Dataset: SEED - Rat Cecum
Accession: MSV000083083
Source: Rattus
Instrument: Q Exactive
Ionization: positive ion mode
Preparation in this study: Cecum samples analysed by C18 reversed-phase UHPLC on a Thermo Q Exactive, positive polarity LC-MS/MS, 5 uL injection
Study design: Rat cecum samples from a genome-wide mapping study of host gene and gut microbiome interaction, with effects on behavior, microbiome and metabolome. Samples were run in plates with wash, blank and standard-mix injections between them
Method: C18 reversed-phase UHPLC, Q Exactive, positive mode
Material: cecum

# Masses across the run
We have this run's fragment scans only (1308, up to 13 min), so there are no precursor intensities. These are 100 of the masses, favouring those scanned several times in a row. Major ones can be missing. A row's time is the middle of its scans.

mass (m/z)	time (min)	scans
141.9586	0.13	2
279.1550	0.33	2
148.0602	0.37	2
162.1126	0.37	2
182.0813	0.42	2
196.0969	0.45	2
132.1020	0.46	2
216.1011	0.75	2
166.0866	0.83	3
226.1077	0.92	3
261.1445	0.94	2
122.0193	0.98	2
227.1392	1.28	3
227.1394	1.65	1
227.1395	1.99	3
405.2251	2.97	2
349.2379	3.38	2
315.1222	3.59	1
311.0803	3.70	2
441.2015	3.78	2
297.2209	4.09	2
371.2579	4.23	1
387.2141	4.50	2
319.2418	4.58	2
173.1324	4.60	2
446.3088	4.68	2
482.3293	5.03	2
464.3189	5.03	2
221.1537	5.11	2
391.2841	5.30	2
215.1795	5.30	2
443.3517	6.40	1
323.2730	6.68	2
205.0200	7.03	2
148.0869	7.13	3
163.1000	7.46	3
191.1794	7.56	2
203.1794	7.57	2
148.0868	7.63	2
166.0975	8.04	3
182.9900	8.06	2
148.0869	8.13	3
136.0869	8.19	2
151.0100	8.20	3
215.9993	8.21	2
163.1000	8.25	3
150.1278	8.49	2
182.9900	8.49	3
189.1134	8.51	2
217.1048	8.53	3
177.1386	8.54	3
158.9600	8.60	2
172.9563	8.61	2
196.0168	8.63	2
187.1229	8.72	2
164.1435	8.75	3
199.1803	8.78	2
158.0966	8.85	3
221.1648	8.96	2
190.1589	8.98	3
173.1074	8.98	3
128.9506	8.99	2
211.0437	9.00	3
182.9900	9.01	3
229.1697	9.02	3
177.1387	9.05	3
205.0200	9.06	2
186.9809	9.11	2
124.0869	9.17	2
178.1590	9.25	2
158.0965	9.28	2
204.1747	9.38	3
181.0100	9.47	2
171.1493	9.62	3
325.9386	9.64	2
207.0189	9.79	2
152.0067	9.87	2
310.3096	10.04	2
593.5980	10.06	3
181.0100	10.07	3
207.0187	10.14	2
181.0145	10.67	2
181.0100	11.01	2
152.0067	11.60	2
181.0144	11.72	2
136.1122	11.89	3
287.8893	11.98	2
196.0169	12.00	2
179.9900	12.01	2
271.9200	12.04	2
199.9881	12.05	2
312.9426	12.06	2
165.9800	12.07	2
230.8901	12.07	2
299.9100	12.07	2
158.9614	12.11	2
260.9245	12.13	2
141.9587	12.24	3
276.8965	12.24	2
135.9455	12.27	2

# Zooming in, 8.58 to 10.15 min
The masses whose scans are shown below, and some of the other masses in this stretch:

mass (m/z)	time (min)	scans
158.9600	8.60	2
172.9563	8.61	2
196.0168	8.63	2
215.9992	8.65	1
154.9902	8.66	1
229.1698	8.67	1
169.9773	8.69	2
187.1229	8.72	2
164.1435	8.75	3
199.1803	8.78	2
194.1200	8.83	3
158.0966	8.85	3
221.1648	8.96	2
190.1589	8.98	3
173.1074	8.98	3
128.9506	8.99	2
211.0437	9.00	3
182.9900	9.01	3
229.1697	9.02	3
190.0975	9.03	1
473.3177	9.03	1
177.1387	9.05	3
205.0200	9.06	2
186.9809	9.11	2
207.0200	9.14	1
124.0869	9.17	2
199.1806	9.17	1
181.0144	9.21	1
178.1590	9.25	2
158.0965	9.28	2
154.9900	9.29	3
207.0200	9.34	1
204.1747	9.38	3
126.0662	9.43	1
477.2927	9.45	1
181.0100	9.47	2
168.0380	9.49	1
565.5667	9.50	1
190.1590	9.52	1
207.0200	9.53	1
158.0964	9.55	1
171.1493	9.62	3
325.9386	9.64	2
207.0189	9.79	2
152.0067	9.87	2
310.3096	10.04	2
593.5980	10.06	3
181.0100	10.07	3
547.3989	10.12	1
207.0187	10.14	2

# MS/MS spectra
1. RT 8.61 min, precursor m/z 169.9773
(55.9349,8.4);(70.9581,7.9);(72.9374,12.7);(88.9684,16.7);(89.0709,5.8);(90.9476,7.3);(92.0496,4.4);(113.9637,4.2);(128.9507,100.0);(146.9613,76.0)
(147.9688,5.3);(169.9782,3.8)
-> Likely inorganic or metal-containing ion. Estimated probability 0.80.

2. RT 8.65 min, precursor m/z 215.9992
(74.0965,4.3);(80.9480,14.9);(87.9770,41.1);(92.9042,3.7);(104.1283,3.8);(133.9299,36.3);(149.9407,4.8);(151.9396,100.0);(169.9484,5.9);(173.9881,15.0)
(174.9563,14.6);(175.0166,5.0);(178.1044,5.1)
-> Likely inorganic or metal-containing ion. Estimated probability 0.80.

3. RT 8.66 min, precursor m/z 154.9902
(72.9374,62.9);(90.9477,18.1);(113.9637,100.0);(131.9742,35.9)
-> Likely inorganic or metal-containing ion. Estimated probability 0.80.

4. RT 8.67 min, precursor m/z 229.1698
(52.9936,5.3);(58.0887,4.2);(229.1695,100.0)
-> Ion formula probably C15H21N2+. This scan alone may not settle the call.

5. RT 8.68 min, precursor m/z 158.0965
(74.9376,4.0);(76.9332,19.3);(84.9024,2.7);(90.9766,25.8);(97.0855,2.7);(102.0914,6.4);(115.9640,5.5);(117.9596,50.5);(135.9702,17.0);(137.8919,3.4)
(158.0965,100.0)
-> Likely inorganic or metal-containing ion. Estimated probability 0.80.

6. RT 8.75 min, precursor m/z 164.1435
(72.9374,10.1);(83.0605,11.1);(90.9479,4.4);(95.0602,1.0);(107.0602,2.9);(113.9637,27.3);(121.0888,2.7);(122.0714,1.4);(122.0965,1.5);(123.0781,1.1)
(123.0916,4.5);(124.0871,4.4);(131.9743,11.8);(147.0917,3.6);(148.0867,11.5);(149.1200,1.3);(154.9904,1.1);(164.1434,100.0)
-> Likely inorganic or metal-containing ion. This scan alone may not settle the call. Estimated probability 0.78.

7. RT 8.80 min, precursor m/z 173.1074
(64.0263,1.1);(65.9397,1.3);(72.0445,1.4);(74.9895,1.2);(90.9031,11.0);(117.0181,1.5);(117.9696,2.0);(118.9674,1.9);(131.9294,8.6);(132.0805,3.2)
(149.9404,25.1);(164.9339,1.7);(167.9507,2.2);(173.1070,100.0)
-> Likely inorganic or metal-containing ion. Estimated probability 0.80.

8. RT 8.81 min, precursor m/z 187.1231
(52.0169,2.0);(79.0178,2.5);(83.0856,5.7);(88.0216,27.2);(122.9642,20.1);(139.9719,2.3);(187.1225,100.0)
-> Ion formula probably C12H15N2+. Another ion of the same compound would help confirm this.

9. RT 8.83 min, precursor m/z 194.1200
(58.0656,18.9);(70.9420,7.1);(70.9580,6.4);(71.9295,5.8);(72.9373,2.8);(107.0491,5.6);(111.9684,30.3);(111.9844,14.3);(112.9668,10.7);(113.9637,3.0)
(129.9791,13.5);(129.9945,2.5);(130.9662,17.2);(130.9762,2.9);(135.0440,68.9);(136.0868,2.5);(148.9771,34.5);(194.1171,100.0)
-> Likely formula C11H15NO2 ([M+H]+, ion C11H16NO2+).

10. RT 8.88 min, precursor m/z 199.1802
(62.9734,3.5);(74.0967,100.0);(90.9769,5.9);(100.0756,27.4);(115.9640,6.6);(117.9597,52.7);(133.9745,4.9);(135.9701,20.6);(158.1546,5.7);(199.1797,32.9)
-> Likely formula C11H22N2O ([M+H]+, ion C11H23N2O+). Estimated probability 0.76. Likely class: Organic carbonic acids and derivatives.
Peak formulas, by exact mass: 74.0967: C4H12N+ loss of C7H11NO; 100.0756: C5H10NO+ loss of C6H13N; 158.1546: C9H20NO+ loss of C2H3N; 199.1797: C11H23N2O+ precursor
Structure candidates for C11H22N2O [M+H]+, most likely first: 3-cyclohexyl-1,1-diethylurea, CCN(CC)C(=O)NC1CCCCC1: 49%; other: 51%

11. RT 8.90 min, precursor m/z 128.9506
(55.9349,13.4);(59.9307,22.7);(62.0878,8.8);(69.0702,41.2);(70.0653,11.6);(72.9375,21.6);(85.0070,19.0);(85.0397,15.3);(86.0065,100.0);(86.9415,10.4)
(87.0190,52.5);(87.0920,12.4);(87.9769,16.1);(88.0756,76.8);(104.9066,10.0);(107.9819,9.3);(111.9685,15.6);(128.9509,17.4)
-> Likely inorganic or metal-containing ion. This scan alone may not settle the call. Estimated probability 0.78.

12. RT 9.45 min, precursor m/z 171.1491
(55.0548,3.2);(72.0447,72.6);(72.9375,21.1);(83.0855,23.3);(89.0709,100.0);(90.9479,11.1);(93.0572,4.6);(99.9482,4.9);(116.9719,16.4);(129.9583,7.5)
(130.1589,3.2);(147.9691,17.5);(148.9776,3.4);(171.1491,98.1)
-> [M+H]+ of C9H18N2O; best candidate, uncertain: 3-Cyclohexyl-1,1-dimethylurea, CN(C)C(=O)NC1CCCCC1. Estimated probability 0.59.
Peak formulas, by exact mass: 72.0447: C3H6NO+ loss of C6H13N; 83.0855: C6H11+ loss of C3H8N2O; 89.0709: C3H9N2O+ loss of C6H10; 171.1491: C9H19N2O+ precursor
Structure candidates for C9H18N2O [M+H]+, most likely first: 3-Cyclohexyl-1,1-dimethylurea, CN(C)C(=O)NC1CCCCC1: 59%; other: 41%

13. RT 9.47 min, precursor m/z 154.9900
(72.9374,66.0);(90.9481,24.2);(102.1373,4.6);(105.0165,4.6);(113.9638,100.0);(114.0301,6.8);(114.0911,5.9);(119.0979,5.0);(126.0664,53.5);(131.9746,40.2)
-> Likely inorganic or metal-containing ion. Estimated probability 0.80.

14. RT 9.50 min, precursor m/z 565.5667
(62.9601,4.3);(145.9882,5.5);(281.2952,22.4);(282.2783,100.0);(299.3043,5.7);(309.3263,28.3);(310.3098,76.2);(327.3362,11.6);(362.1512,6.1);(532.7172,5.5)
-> Likely N-[2-(hexadecanoylamino)ethyl]octadecanamide, CCCCCCCCCCCCCCCCCC(=O)NCCNC(=O)CCCCCCCCCCCCCCC or a close isomer (C36H72N2O2, [M+H]+). Estimated probability 0.73.
Peak formulas, by exact mass: 281.2952: C18H37N2+; 282.2783: C18H36NO+; 309.3263: C20H41N2+; 310.3098: C20H40NO+; 327.3362: C20H43N2O+

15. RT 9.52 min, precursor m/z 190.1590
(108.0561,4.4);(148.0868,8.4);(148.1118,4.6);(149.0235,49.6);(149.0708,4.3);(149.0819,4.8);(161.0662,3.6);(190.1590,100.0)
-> Composition C13H20N+; not identified further. This scan alone may not settle the call.

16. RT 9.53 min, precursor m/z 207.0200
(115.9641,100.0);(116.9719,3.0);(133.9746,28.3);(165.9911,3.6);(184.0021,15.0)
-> Likely inorganic or metal-containing ion. This scan alone may not settle the call. Estimated probability 0.78.

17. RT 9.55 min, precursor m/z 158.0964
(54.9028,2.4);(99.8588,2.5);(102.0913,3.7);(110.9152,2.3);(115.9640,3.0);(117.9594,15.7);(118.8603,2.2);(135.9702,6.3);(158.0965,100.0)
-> Likely inorganic or metal-containing ion. This scan alone may not settle the call. Estimated probability 0.78.

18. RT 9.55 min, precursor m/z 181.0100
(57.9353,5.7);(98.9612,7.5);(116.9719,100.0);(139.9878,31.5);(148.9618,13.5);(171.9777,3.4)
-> Likely inorganic or metal-containing ion. Estimated probability 0.80.

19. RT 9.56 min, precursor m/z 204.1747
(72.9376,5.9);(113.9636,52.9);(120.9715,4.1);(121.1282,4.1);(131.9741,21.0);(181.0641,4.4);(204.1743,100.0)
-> Ion formula probably C14H22N+. This scan alone may not settle the call.

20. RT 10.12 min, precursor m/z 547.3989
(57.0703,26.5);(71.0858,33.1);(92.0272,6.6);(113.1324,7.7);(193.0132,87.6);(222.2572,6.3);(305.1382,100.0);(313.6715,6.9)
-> Composition C33H55O6+; not identified further. Estimated probability 1.00. Likely class: Benzene and substituted derivatives.
Peak formulas, by exact mass: 57.0703: C4H9+; 71.0858: C5H11+; 113.1324: C8H17+; 193.0132: C9H5O5+; 305.1382: C17H21O5+

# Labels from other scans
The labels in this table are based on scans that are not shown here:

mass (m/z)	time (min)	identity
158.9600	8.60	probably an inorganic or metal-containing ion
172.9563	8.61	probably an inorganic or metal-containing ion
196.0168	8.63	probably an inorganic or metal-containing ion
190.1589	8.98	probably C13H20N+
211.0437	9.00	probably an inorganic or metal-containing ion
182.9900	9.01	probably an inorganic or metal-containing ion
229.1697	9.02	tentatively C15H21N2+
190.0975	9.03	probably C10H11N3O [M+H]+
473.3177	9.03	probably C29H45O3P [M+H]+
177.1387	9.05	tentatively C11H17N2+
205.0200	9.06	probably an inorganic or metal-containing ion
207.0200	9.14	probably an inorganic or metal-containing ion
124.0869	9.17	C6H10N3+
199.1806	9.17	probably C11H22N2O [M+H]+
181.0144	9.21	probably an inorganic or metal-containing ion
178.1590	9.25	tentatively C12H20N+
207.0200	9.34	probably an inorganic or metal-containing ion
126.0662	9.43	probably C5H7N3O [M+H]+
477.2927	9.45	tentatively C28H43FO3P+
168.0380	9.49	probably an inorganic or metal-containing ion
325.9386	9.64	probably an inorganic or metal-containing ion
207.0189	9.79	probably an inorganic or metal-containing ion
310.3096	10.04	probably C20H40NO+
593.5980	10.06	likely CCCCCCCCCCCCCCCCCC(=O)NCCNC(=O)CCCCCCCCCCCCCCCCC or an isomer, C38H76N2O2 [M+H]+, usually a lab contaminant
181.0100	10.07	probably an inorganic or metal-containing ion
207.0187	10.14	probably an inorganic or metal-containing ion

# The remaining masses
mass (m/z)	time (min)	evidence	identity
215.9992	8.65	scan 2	probably an inorganic or metal-containing ion
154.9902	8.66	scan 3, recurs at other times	probably an inorganic or metal-containing ion (perhaps background, or a peak's tail)
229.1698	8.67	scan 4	tentatively C15H21N2+
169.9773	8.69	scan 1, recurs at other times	probably an inorganic or metal-containing ion (perhaps background, or a peak's tail)
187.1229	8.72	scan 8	tentatively C12H15N2+
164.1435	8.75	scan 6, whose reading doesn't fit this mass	unknown
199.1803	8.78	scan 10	probably C11H22N2O [M+H]+
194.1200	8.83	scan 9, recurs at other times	probably C11H15NO2 [M+H]+ (perhaps background, or a peak's tail)
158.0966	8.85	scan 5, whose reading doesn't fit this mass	unknown
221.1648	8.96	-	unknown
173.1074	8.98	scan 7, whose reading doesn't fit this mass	unknown
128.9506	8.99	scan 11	probably an inorganic or metal-containing ion
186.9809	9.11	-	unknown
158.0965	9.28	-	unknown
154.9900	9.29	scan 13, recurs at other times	probably an inorganic or metal-containing ion (perhaps background, or a peak's tail)
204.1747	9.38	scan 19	tentatively C14H22N+
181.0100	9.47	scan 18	probably an inorganic or metal-containing ion
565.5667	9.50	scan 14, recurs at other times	likely N-[2-(hexadecanoylamino)ethyl]octadecanamide or an isomer, C36H72N2O2 [M+H]+, usually a lab contaminant (perhaps background, or a peak's tail)
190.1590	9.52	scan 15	probably C13H20N+
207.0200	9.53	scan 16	probably an inorganic or metal-containing ion
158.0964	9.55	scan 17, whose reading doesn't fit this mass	unknown
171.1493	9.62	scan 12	tentatively 3-Cyclohexyl-1,1-dimethylurea, C9H18N2O [M+H]+
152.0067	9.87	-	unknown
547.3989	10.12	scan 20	C33H55O6+